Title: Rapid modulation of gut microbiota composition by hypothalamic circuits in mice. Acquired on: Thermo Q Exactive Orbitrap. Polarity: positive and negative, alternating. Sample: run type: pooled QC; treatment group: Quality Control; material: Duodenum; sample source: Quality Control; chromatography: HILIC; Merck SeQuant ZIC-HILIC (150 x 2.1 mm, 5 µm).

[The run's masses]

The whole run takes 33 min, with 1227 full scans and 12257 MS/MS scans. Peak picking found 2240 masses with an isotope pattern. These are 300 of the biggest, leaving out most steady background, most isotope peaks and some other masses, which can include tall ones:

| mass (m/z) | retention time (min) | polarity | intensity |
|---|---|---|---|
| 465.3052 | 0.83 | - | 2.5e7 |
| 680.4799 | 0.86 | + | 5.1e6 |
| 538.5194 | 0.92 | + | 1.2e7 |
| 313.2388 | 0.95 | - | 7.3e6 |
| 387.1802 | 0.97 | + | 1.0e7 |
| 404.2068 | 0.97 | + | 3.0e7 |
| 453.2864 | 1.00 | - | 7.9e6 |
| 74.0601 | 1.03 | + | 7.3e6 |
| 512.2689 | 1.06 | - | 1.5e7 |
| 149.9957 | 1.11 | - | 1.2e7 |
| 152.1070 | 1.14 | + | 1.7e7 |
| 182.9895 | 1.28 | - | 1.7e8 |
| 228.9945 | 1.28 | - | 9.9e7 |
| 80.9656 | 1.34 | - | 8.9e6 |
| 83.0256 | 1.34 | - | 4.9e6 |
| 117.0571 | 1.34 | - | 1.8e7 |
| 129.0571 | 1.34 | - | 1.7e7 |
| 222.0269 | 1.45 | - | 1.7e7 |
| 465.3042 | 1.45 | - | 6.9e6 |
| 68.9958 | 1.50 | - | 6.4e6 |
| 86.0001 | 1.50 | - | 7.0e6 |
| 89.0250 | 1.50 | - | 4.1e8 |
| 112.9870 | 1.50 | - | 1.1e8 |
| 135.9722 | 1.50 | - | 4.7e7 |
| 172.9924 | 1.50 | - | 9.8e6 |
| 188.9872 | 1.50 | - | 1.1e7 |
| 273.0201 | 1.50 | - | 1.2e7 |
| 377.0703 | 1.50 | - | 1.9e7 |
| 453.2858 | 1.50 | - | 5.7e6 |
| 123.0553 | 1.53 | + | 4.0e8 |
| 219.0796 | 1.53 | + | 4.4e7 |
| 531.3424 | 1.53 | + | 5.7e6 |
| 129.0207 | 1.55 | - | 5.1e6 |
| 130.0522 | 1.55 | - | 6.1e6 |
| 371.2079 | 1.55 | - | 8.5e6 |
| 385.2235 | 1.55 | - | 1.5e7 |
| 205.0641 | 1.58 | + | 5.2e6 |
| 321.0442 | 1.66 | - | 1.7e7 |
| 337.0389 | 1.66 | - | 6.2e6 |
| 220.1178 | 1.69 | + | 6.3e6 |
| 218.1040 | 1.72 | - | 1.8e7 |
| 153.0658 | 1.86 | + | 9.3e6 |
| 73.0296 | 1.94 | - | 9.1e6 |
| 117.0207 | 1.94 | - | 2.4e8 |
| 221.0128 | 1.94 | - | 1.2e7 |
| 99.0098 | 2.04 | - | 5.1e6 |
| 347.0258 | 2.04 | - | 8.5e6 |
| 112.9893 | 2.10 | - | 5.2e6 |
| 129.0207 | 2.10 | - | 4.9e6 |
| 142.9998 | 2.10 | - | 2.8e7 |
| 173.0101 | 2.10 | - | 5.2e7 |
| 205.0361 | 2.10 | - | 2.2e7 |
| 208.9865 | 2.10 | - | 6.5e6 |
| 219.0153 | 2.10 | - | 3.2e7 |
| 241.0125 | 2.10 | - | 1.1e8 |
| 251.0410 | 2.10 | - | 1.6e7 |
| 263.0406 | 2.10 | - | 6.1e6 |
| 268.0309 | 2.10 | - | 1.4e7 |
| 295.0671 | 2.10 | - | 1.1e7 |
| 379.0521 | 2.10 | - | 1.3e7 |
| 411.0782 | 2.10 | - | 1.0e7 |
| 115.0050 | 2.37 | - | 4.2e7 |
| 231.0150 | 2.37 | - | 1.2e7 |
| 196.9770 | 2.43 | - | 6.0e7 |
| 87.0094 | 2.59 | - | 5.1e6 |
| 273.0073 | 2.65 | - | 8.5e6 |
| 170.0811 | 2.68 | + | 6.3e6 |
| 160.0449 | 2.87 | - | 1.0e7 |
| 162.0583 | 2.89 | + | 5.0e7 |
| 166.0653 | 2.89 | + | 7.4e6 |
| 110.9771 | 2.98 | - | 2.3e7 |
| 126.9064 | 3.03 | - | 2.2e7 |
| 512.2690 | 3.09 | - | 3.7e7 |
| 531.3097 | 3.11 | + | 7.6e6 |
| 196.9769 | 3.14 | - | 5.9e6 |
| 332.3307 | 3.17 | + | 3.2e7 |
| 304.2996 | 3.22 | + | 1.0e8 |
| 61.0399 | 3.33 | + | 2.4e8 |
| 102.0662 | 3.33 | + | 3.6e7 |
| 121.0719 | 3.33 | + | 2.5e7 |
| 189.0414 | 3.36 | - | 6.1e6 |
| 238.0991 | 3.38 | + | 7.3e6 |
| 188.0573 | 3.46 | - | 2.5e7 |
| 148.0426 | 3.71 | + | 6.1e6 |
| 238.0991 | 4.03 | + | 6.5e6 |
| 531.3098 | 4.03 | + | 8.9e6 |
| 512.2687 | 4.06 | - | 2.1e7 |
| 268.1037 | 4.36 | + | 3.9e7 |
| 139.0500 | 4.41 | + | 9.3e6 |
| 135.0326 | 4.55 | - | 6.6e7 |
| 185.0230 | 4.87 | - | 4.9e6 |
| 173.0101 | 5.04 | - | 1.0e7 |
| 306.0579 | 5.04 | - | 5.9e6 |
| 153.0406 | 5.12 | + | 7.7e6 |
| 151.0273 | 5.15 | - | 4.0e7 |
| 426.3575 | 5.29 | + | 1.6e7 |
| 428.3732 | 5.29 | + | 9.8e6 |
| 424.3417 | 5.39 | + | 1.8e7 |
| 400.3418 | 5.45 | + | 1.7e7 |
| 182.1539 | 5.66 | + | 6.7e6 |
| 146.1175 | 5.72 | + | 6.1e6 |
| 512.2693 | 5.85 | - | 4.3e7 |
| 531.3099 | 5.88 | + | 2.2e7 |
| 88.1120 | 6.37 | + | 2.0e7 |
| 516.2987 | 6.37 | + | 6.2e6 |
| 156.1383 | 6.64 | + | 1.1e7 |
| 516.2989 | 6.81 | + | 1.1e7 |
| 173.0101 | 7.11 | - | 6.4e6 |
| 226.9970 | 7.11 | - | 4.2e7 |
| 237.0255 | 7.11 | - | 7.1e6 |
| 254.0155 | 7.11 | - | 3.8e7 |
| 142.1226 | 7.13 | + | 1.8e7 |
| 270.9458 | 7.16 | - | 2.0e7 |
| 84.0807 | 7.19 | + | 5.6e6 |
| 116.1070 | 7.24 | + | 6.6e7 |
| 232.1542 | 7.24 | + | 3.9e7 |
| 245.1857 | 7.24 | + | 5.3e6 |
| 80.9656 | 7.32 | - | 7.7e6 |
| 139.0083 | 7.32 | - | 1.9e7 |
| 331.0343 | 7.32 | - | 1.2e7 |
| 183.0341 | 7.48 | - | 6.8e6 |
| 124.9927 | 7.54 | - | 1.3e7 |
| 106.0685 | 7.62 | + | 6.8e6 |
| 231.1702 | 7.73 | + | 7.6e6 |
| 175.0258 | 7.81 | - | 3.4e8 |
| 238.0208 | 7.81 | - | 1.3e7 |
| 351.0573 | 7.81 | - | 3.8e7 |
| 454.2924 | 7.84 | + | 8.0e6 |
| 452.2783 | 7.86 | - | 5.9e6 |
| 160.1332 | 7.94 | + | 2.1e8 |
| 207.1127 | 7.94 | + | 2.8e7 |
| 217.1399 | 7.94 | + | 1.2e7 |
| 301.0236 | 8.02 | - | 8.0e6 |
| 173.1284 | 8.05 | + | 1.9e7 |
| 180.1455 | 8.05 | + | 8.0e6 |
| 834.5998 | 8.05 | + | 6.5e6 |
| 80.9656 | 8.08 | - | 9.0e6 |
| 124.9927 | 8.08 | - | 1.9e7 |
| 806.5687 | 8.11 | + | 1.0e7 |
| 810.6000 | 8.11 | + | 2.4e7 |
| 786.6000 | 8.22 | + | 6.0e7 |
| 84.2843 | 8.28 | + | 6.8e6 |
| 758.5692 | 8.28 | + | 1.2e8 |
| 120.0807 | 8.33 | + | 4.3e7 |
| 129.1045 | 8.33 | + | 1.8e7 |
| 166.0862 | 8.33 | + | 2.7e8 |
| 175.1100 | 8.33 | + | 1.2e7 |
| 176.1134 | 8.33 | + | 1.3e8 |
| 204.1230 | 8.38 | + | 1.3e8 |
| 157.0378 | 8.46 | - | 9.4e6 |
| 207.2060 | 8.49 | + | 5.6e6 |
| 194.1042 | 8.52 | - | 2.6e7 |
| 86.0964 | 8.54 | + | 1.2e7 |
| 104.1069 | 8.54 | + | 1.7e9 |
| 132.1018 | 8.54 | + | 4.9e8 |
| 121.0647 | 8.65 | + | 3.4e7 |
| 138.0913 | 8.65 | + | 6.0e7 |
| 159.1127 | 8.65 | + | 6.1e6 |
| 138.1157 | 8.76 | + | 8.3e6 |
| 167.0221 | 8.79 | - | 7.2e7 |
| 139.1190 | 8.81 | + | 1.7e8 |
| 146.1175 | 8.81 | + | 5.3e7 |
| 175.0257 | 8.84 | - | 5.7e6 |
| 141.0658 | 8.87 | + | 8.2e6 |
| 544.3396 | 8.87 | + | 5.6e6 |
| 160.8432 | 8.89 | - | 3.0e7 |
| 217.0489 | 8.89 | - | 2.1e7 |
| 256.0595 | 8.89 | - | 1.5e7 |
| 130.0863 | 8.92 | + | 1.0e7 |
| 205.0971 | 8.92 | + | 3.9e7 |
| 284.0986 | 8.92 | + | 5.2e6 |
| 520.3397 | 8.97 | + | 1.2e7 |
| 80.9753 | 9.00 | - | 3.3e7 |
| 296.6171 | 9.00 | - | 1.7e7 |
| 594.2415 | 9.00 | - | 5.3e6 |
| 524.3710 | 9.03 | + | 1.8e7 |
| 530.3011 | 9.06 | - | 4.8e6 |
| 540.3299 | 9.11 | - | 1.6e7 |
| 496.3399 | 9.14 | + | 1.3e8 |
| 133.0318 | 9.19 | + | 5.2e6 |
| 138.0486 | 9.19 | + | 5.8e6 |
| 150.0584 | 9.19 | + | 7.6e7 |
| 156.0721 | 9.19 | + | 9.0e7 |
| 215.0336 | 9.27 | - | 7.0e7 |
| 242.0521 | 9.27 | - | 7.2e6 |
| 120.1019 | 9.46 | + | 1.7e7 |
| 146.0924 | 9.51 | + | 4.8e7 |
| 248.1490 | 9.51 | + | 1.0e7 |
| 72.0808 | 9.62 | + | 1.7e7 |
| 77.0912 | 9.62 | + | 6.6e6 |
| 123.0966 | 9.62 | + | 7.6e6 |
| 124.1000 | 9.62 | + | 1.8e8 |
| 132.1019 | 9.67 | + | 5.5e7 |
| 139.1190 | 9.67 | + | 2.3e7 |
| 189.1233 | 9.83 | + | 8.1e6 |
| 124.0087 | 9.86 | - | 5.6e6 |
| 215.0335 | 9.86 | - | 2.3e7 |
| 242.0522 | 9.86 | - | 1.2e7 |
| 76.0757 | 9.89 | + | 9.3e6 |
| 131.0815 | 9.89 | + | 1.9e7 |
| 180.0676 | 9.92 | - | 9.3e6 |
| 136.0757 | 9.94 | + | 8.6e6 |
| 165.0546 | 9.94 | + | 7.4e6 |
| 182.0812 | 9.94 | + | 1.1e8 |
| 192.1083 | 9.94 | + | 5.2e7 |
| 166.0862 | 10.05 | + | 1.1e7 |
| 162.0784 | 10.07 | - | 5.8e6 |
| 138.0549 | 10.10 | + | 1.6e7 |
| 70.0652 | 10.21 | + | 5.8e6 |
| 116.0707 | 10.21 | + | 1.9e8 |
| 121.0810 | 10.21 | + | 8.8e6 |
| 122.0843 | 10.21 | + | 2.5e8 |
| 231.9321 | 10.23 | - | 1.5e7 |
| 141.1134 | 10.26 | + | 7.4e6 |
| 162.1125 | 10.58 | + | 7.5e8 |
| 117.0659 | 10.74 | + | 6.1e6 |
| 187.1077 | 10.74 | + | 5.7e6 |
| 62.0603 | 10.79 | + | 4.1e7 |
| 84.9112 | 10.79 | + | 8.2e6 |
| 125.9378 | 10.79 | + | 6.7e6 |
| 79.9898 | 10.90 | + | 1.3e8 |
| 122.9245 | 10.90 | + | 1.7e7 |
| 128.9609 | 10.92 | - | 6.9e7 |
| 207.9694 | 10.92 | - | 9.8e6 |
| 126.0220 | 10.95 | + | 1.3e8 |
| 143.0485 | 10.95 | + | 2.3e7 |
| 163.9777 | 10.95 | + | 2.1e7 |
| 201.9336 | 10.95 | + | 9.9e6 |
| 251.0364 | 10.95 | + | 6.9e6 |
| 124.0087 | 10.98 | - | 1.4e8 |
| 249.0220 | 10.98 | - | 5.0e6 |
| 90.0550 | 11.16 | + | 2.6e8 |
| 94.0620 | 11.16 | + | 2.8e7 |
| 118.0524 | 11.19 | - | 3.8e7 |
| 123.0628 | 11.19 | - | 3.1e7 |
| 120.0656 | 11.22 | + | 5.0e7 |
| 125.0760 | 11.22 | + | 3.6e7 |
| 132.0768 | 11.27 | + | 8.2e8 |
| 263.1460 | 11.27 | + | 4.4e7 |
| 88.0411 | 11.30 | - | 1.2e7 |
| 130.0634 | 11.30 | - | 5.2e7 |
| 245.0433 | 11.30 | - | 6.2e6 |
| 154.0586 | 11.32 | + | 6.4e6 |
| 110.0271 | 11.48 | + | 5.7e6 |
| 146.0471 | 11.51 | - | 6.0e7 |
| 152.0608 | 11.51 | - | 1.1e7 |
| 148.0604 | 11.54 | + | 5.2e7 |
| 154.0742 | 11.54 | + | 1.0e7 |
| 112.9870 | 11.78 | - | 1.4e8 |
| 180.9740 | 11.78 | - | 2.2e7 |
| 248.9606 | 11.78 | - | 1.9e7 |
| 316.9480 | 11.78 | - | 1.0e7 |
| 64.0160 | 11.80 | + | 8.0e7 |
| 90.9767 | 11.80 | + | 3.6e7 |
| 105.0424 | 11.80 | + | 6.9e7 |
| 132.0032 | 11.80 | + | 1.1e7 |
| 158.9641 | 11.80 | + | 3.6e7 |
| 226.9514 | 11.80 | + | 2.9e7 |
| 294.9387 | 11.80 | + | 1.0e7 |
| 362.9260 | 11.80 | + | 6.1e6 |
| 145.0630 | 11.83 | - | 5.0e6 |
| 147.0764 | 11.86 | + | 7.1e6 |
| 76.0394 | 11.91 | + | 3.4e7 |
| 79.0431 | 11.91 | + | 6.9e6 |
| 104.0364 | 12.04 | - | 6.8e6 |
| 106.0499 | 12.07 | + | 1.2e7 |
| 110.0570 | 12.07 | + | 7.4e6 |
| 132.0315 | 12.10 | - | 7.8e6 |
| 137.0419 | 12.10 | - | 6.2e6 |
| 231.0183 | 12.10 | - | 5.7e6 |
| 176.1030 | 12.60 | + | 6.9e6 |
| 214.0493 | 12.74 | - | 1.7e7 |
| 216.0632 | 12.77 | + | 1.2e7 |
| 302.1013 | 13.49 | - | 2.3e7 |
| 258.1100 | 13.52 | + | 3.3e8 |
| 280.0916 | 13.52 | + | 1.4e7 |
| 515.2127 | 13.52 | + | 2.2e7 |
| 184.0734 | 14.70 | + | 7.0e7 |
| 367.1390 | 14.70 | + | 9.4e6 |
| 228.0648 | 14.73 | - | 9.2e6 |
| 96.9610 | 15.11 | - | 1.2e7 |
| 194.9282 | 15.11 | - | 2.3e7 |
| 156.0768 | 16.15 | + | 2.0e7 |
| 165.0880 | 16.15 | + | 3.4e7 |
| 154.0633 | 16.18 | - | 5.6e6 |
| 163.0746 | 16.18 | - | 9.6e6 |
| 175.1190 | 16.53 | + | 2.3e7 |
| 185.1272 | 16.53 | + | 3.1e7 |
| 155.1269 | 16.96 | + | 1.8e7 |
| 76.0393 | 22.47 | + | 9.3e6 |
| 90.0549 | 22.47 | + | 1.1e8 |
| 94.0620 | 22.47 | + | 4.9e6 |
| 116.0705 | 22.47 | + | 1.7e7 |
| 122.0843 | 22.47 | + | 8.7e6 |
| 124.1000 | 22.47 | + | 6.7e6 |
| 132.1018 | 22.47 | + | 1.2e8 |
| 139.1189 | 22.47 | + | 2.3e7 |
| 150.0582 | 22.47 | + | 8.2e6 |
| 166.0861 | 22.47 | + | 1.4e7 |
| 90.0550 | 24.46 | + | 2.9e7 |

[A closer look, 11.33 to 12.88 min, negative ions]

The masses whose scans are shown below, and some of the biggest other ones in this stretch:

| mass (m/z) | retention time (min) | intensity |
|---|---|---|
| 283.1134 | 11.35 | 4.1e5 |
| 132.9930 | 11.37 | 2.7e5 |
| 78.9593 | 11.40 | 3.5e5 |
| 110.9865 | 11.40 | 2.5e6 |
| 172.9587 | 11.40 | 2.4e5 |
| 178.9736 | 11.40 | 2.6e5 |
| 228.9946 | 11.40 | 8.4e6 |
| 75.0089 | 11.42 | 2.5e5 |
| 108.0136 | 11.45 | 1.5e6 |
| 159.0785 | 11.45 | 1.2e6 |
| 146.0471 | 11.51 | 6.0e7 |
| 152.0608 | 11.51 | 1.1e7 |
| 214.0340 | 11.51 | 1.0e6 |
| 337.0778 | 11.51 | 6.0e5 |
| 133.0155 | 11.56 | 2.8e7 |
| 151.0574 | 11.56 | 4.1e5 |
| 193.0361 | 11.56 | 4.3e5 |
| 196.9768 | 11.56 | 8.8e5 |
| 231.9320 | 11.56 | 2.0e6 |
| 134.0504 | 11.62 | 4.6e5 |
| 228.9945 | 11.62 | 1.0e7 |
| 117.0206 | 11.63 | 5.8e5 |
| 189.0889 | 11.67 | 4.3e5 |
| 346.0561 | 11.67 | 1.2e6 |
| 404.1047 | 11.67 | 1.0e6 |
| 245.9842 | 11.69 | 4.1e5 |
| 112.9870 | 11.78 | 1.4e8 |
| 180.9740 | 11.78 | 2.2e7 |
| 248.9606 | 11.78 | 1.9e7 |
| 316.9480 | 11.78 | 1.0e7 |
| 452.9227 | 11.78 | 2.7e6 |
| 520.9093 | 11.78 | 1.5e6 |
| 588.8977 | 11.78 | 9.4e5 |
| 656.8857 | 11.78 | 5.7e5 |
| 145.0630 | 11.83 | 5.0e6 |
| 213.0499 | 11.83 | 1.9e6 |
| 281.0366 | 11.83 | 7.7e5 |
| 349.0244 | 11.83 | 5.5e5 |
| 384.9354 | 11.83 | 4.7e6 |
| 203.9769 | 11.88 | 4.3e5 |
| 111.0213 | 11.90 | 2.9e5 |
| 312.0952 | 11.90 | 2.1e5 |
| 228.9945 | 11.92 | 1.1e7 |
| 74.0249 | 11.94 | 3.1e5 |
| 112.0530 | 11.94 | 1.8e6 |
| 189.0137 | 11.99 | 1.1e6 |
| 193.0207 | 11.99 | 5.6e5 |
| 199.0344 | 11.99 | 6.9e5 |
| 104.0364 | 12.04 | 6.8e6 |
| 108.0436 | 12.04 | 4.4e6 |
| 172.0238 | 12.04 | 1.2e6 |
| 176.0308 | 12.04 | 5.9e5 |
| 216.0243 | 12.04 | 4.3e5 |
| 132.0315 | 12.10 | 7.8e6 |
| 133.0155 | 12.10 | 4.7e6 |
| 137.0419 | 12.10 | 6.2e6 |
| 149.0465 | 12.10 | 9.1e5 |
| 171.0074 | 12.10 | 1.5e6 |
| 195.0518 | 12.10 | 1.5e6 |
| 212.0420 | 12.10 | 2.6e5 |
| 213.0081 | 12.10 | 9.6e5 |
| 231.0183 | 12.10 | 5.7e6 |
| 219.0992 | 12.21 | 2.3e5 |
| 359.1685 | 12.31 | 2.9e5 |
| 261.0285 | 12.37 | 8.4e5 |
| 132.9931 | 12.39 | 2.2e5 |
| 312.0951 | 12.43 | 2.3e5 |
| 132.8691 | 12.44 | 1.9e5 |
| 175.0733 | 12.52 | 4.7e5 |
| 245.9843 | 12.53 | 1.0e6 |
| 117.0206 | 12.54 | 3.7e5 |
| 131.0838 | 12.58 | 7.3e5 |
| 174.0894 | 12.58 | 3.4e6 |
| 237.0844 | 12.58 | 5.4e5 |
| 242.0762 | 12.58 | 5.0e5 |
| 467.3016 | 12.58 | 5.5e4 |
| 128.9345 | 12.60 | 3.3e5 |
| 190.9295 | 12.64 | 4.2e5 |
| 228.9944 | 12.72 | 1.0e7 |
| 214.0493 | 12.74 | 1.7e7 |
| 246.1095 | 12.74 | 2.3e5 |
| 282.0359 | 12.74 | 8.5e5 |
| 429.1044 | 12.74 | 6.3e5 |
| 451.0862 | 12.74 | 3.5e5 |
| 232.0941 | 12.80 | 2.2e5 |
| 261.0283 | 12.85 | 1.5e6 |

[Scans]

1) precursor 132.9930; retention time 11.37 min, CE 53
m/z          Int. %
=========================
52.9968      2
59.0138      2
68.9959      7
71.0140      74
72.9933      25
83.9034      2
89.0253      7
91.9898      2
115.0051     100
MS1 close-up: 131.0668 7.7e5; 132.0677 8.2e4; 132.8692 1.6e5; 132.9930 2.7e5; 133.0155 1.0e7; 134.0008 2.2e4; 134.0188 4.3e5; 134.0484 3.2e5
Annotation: No confident match or formula. The spectrum may be mixed.

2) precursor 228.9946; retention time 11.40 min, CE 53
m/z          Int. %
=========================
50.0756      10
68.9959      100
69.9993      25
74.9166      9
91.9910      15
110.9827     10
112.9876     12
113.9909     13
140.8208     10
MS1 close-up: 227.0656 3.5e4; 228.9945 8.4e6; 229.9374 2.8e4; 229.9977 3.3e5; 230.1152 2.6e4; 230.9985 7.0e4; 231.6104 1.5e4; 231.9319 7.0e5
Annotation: Tentative composition C4H3F6O4-. This scan alone may not settle the call.
Annotated peaks:
- 68.9959: CF3-

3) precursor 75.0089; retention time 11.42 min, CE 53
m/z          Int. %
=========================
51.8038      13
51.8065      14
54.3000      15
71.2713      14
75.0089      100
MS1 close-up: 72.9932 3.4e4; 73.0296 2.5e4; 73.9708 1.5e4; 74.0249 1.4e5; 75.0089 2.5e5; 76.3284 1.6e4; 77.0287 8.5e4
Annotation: Composition C2H3O3-; not identified further. May be an in-source fragment.

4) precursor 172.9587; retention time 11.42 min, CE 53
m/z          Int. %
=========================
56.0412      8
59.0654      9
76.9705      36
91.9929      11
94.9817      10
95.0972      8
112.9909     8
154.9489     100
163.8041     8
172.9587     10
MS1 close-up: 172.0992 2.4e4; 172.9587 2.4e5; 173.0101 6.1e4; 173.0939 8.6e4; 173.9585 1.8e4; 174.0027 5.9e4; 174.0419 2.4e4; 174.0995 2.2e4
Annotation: Reads as inorganic or metal-containing ion.

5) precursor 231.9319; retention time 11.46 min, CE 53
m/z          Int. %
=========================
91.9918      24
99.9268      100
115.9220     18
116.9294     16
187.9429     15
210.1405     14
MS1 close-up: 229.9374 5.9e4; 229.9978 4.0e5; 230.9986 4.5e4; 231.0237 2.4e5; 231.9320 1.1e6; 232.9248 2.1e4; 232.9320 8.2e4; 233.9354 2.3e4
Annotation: Reads as inorganic or metal-containing ion.

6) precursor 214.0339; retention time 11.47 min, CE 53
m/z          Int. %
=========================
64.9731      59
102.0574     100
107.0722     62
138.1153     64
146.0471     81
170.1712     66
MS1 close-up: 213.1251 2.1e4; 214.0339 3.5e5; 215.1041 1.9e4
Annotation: Tentative composition C6H9NNaO6-. This ion alone may not settle the call. Much of the strong signal is not assigned to this ion.

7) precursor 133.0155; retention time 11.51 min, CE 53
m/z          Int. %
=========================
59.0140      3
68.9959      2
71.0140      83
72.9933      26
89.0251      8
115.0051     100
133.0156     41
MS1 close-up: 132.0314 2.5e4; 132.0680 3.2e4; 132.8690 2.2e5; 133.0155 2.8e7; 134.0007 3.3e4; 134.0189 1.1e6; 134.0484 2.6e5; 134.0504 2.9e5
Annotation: Tentative composition C5HN4O-. This scan alone may not settle the call.

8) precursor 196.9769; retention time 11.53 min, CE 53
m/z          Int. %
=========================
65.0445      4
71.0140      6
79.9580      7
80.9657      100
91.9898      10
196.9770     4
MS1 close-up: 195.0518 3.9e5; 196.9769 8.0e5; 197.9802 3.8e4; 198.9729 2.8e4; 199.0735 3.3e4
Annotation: Reads as inorganic or metal-containing ion.

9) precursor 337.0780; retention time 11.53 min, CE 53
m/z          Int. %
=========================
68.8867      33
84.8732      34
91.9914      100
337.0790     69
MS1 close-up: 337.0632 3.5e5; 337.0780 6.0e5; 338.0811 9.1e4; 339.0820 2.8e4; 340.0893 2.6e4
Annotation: Likely ascorbyl glucoside, O=C1OC(C(O)CO)C(O)=C1OC1OC(CO)C(O)C(O)C1O or a close isomer (C12H18O11, [M-H]-). This scan alone may not settle the call.
Chance of each structure for C12H18O11 [M-H]-:
- ascorbyl glucoside, O=C1OC(C(O)CO)C(O)=C1OC1OC(CO)C(O)C(O)C1O, p=0.34
- CC1OC(OOC2=C(O)C(C(O)CO)OC2=O)C(O)C(O)C1O, p=0.04
- O=C1OC(C(O)CO)C(=O)C1OC1OC(CO)C(O)C(O)C1O, p=0.04
- not listed, p=0.58

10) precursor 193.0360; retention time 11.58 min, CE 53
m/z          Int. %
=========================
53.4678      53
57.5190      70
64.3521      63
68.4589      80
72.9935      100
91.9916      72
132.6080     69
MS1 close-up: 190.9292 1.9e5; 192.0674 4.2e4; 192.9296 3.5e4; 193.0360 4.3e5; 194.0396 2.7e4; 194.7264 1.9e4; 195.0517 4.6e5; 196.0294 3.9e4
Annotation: Tentative composition C6H9O7-. This scan alone may not settle the call. Much of the strong signal is not assigned to this ion.

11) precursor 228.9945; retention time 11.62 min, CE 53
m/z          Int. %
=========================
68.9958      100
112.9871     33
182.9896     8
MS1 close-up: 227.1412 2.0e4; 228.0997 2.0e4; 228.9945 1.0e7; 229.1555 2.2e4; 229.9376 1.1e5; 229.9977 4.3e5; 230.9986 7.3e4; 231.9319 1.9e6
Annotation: Composition C4H3F6O4-; not identified further. Class: Organooxygen compounds.
Annotated peaks:
- 68.9958: CF3-
- 182.9896: C3HF6O2-

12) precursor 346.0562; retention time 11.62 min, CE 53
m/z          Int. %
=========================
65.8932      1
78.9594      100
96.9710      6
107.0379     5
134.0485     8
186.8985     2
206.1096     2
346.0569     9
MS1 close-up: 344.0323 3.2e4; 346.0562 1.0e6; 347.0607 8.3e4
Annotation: Likely adenosine 5'-monophosphate, Nc1ncnc2c1ncn2C1OC(COP(=O)(O)O)C(O)C1O (C10H14N5O7P, [M-H]-). Class: Purine nucleotides.
Chance of each structure for C10H14N5O7P [M-H]-:
- adenosine 5'-monophosphate, Nc1ncnc2c1ncn2C1OC(COP(=O)(O)O)C(O)C1O, p=0.84
- not listed, p=0.16
Annotated peaks:
- 78.9594: O3P- metaphosphate
- 346.0569: C10H13N5O7P- (precursor)

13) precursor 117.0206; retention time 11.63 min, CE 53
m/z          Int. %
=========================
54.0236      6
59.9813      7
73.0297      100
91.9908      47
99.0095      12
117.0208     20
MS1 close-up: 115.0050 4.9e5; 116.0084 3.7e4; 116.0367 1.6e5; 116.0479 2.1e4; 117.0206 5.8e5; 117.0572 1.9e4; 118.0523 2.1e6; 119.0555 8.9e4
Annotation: Tentative composition C5HN4-. This ion alone may not settle the call.

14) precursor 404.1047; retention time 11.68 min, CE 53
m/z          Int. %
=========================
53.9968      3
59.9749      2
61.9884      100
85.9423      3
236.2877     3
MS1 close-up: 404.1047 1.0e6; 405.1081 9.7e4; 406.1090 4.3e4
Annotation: Tentative composition C12H22NO14-.

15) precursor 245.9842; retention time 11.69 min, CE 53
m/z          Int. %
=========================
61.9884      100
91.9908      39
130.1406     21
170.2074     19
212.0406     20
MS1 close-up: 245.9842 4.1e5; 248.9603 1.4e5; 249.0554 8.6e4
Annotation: Formula candidates: C4H9NO7PS- 0.39.

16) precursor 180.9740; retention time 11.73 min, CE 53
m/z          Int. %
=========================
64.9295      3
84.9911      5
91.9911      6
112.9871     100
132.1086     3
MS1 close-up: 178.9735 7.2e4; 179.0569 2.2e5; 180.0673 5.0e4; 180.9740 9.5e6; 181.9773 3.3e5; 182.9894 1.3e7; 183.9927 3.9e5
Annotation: Reads as inorganic or metal-containing ion.

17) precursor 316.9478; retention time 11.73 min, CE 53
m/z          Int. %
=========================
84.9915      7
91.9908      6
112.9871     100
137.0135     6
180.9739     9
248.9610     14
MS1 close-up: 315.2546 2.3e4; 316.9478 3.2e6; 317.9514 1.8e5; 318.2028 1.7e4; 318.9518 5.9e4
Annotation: Probably not a sample metabolite as such: salt cluster ion, C5HO6F6Na2-.

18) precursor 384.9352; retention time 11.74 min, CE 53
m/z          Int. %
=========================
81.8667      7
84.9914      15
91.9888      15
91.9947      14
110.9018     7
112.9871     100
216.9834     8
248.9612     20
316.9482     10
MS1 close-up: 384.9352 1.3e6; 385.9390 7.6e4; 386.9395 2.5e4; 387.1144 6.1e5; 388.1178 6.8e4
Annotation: Probably not a sample metabolite as such: salt cluster ion, C6O6F9Na2-.

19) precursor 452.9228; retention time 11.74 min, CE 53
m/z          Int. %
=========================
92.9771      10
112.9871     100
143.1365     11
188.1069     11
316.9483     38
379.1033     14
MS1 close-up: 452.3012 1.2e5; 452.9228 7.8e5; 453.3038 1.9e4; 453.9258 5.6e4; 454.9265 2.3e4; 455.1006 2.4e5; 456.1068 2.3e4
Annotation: Reads as inorganic or metal-containing ion.

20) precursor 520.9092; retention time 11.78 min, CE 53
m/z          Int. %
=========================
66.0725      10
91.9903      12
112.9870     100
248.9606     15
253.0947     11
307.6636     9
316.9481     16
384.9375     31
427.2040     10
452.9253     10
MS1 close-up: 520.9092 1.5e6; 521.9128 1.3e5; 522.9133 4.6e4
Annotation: Reads as inorganic or metal-containing ion.

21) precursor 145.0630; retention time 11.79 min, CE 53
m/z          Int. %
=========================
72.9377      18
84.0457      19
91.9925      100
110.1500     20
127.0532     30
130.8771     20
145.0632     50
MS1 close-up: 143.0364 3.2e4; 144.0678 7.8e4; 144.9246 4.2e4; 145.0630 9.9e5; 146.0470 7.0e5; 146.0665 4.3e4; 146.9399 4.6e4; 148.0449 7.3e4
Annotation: Neutral losses: H2O to 127.0532.

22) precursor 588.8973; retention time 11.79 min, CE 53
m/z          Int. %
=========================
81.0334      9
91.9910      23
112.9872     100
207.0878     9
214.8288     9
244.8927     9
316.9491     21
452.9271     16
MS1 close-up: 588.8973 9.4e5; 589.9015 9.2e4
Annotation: Reads as inorganic or metal-containing ion.

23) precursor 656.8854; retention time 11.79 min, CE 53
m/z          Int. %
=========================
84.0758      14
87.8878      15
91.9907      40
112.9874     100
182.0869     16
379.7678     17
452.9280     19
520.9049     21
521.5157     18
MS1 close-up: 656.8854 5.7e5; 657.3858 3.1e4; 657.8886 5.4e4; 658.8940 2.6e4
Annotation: Reads as inorganic or metal-containing ion.

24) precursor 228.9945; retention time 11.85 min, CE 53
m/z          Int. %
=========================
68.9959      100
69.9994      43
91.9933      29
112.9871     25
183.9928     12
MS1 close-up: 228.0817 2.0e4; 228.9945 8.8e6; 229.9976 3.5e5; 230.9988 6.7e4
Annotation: Composition C4H3F6O4-; not identified further. This scan alone may not settle the call.

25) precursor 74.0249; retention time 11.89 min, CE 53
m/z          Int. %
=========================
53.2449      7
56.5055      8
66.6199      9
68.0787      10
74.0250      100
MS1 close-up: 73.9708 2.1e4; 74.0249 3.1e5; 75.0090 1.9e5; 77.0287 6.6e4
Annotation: Tentative composition C2H4NO2-. May be an in-source fragment.

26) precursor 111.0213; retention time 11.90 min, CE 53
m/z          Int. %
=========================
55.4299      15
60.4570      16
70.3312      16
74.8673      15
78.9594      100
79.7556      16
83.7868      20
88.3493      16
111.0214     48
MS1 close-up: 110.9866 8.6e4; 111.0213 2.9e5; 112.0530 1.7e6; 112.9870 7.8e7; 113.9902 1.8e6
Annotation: Reads as inorganic or metal-containing ion. This scan alone may not settle the call.

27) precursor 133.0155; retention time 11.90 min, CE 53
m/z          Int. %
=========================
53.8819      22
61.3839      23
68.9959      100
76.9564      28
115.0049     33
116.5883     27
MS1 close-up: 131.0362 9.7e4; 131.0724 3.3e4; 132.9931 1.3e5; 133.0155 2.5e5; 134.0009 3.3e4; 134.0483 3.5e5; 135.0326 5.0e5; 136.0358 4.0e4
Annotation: Tentative composition C5HN4O-. This scan alone may not settle the call. Much of the strong signal is not assigned to this ion.

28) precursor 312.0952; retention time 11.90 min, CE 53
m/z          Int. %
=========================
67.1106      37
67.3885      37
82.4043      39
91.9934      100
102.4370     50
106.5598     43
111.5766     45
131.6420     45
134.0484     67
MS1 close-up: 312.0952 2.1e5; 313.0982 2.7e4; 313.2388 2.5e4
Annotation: Tentative composition C11H14N5O6-. Much of the strong signal is not assigned to this ion.

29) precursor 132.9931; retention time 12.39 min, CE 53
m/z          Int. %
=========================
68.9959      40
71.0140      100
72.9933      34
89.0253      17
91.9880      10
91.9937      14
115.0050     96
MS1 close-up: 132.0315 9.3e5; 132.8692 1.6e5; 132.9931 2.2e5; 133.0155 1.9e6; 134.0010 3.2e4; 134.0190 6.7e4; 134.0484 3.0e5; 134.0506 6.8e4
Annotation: Not annotated. The spectrum may be mixed.

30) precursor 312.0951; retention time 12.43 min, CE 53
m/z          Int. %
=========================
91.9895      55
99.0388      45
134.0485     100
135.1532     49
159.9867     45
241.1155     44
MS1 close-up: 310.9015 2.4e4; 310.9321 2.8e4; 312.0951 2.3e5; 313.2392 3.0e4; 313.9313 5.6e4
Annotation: Tentatively Adenosine, Nc1ncnc2c1ncn2C1OC(CO)C(O)C1O (C10H13N5O4, [M+HCOO]-). This scan alone may not settle the call.
Chance of each structure for C10H13N5O4 [M+HCOO]-:
- Adenosine, Nc1ncnc2c1ncn2C1OC(CO)C(O)C1O, p=0.64
- not listed, p=0.36
Annotated peaks:
- 134.0485: C7H6N2O-•

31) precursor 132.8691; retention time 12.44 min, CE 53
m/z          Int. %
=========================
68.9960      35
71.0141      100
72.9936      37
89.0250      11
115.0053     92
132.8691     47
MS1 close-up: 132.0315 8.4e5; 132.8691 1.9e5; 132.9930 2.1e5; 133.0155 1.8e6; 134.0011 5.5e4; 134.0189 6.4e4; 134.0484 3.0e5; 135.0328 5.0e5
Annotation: Unassigned. The spectrum may be mixed.

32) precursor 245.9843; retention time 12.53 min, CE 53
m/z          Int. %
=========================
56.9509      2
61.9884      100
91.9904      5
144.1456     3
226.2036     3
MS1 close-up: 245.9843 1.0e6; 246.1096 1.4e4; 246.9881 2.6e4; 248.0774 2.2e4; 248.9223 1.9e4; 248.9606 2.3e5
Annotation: Formula candidates: C4H9NO7PS- 0.75.

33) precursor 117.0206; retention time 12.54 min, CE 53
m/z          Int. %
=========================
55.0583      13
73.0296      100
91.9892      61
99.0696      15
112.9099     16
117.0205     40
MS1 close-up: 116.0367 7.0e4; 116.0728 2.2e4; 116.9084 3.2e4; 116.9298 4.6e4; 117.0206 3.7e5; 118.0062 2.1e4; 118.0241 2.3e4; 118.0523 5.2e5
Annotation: Tentative composition C5HN4-. This ion alone may not settle the call.

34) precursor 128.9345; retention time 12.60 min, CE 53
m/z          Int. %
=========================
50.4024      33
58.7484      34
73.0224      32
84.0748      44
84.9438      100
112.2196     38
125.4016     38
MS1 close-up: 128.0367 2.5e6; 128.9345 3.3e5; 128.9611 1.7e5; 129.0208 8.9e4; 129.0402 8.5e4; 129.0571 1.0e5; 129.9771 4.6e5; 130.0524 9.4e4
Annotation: Reads as inorganic or metal-containing ion. This scan alone may not settle the call. The spectrum may be mixed.

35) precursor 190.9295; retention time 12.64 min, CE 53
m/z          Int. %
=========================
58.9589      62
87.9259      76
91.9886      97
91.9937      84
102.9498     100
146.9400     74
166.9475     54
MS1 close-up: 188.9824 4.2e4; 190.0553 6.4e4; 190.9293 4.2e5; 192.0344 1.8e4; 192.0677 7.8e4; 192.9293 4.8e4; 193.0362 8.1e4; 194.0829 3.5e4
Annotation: Reads as inorganic or metal-containing ion. This scan alone may not settle the call.

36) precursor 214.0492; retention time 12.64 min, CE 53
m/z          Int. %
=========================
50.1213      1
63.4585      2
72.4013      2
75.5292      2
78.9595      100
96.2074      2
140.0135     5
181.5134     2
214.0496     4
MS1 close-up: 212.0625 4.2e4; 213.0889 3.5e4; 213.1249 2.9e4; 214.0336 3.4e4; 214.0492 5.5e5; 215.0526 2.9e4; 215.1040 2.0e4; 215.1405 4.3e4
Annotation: Likely glycerol-3-phosphoethanolamine, NCCOP(=O)(O)OCC(O)CO (C5H14NO6P, [M-H]-).
Chance of each structure for C5H14NO6P [M-H]-:
- glycerol-3-phosphoethanolamine, NCCOP(=O)(O)OCC(O)CO, p=0.76
- NCCOP(=O)(O)OC(CO)CO (in silico), p=0.03
- not listed, p=0.21
Annotated peaks:
- 78.9595: O3P- metaphosphate
- 214.0496: C5H13NO6P- (precursor)

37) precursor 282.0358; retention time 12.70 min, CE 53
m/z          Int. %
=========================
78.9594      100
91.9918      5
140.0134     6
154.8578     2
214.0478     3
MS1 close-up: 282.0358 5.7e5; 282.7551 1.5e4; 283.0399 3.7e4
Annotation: Comes out with scan 36, and together they fit one molecule, C5H14NO6P, as [M-H]- there and [M-H+HCOONa]- here. Likely glycerol-3-phosphoethanolamine, NCCOP(=O)(O)OCC(O)CO (C5H14NO6P, [M-H+HCOONa]-). Class: Glycerophospholipids. This ion alone may not settle the call.
Annotated peaks:
- 78.9594: O3P- metaphosphate

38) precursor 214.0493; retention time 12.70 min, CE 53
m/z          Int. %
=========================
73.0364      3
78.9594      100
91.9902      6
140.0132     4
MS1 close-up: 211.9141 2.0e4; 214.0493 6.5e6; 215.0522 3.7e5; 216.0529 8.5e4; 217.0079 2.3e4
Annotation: Likely glycerol-3-phosphoethanolamine, NCCOP(=O)(O)OCC(O)CO (C5H14NO6P, [M-H]-).
Chance of each structure for C5H14NO6P [M-H]-:
- glycerol-3-phosphoethanolamine, NCCOP(=O)(O)OCC(O)CO, p=0.74
- not listed, p=0.26
Annotated peaks:
- 78.9594: O3P- metaphosphate

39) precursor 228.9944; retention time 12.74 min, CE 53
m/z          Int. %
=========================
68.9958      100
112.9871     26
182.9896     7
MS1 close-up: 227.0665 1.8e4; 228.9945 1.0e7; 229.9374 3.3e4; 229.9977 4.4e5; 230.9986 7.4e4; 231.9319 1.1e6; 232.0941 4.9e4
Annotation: Tentative composition C4H3F6O4-.
Annotated peaks:
- 68.9958: CF3-
- 182.9896: C3HF6O2-

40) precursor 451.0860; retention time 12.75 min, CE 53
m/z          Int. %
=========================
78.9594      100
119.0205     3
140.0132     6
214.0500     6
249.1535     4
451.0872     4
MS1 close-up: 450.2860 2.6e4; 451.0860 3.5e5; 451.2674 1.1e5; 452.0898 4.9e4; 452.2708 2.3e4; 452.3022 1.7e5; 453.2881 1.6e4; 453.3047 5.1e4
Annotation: Appears at about the same time as scan 36, and the two masses fit one molecule, C5H14NO6P, as [M-H]- there and [2M+Na-2H]- here. That would make the ion C10H26N2NaO12P2-.
Annotated peaks:
- 78.9594: O3P-
- 451.0872: C10H26N2NaO12P2- (precursor)

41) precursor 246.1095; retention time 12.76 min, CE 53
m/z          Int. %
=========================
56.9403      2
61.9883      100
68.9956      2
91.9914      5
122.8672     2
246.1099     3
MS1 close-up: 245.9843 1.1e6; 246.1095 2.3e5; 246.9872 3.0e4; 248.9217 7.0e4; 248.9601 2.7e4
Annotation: Tentative composition C9H16N3O5-. The spectrum may be mixed.

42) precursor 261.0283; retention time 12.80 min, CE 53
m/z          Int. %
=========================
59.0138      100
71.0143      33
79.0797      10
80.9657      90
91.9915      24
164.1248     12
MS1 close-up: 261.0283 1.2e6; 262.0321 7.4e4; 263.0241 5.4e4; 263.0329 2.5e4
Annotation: Neutral losses: C6H12O6 to 80.9657. Formula candidates: C6H13O9S- 0.90. Top candidate: [M-H]- of C6H14O9S. Assuming C6H13O9S-: peaks explained: 80.9657 HO3S-, 71.0143 C3H3O2-, 59.0138 C2H3O2-.

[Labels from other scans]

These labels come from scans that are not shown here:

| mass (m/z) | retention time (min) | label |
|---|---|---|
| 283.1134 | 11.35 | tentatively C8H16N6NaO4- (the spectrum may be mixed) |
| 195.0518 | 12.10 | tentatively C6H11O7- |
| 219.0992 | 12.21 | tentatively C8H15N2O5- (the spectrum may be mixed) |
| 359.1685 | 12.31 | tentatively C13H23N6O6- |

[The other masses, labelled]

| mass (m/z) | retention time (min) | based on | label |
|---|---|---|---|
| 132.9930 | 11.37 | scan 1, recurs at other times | no label (perhaps background, or a peak's tail) |
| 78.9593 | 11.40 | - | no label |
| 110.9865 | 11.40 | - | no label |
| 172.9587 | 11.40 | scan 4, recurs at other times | probably an inorganic or metal-containing ion (perhaps background, or a peak's tail) |
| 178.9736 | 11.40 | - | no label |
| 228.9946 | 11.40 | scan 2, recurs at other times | tentatively C4H3F6O4- (perhaps background, or a peak's tail) |
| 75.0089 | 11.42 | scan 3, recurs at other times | probably C2H3O3- (perhaps background, or a peak's tail) |
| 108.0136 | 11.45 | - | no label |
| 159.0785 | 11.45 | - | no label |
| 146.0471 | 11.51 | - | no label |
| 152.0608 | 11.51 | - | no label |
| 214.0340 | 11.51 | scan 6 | tentatively C6H9NNaO6- (the spectrum may be mixed) |
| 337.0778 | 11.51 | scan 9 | likely ascorbyl glucoside or an isomer, C12H18O11 [M-H]- |
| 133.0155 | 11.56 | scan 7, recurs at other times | tentatively C5HN4O- (perhaps background, or a peak's tail) |
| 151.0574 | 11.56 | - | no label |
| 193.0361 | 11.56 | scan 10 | tentatively C6H9O7- (the spectrum may be mixed) |
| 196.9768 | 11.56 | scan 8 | probably an inorganic or metal-containing ion |
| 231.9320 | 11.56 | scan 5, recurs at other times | probably an inorganic or metal-containing ion (perhaps background, or a peak's tail) |
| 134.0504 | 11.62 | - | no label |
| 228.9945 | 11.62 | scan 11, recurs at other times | C4H3F6O4- (perhaps background, or a peak's tail) |
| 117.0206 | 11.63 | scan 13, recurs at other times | tentatively C5HN4- (perhaps background, or a peak's tail) |
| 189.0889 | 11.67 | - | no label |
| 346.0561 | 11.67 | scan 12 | likely adenosine 5'-monophosphate, C10H14N5O7P [M-H]- |
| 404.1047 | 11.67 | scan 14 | tentatively C12H22NO14- |
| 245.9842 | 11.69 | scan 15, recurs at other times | no label (perhaps background, or a peak's tail) |
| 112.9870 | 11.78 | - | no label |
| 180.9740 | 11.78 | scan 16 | probably an inorganic or metal-containing ion |
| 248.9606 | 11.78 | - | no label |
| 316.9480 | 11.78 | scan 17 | probably a salt cluster ion |
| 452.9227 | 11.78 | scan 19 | probably an inorganic or metal-containing ion |
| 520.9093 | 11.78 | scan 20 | probably an inorganic or metal-containing ion |
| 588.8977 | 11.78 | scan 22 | probably an inorganic or metal-containing ion |
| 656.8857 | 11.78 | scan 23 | probably an inorganic or metal-containing ion |
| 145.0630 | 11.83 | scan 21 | no label |
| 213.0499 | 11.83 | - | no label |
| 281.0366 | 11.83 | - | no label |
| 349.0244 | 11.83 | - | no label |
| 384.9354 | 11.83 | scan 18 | probably a salt cluster ion |
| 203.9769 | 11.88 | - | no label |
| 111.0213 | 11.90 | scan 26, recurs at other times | probably an inorganic or metal-containing ion (perhaps background, or a peak's tail) |
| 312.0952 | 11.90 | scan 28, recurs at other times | tentatively C11H14N5O6- (the spectrum may be mixed) (perhaps background, or a peak's tail) |
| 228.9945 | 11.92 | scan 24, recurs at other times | probably C4H3F6O4- (perhaps background, or a peak's tail) |
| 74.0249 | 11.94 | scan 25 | tentatively C2H4NO2- |
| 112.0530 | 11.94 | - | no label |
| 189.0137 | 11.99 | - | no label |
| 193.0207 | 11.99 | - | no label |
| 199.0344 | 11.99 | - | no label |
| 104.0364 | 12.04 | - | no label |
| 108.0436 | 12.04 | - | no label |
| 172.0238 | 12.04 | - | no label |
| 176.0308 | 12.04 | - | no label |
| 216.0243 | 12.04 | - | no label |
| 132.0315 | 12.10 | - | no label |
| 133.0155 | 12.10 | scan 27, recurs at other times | tentatively C5HN4O- (the spectrum may be mixed) (perhaps background, or a peak's tail) |
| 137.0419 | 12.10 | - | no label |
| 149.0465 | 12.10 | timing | probably [M-H]- of the molecule that gives 195.0518 (tentatively C5H10O5) |
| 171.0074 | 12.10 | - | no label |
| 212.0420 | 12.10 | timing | probably [M+NO3]- of the molecule that gives 195.0518 (tentatively C5H10O5) |
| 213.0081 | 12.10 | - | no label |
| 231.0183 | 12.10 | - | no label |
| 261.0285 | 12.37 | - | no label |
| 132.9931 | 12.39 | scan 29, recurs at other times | no label (perhaps background, or a peak's tail) |
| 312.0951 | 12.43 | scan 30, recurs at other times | tentatively Adenosine, C10H13N5O4 [M+HCOO]- (perhaps background, or a peak's tail) |
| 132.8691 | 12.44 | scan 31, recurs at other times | no label (perhaps background, or a peak's tail) |
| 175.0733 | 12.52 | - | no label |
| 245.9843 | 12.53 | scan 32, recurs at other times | no label (perhaps background, or a peak's tail) |
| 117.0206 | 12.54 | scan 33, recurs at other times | tentatively C5HN4- (perhaps background, or a peak's tail) |
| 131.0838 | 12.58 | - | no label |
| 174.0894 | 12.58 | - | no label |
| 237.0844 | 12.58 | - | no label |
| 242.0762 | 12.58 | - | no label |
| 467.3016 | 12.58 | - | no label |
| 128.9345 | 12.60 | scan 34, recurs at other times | probably an inorganic or metal-containing ion (perhaps background, or a peak's tail) |
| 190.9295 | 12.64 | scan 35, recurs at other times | probably an inorganic or metal-containing ion (perhaps background, or a peak's tail) |
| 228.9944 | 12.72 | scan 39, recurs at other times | tentatively C4H3F6O4- (perhaps background, or a peak's tail) |
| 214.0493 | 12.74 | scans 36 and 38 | likely glycerol-3-phosphoethanolamine, C5H14NO6P [M-H]- |
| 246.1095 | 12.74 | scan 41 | tentatively C9H16N3O5- (the spectrum may be mixed) |
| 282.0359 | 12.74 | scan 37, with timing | probably [M-H+HCOONa]- of the molecule that gives 214.0493 (likely glycerol-3-phosphoethanolamine) |
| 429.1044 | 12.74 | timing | probably [2M-H]- of the molecule that gives 214.0493 (likely glycerol-3-phosphoethanolamine) |
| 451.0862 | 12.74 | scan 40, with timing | probably [2M+Na-2H]- of the molecule that gives 214.0493 (likely glycerol-3-phosphoethanolamine) |
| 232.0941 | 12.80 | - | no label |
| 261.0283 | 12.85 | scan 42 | no label |

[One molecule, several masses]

- At 12.10 min, 3 masses probably come from one molecule, C5H10O5: 195.0518 [M+HCOO]-, 149.0465 [M-H]- and 212.0420 [M+NO3]-.
- At 12.74 min, 4 masses probably come from one molecule, likely glycerol-3-phosphoethanolamine (C5H14NO6P): 214.0493 [M-H]-, 282.0359 [M-H+HCOONa]-, 429.1044 [2M-H]- and 451.0862 [2M+Na-2H]-.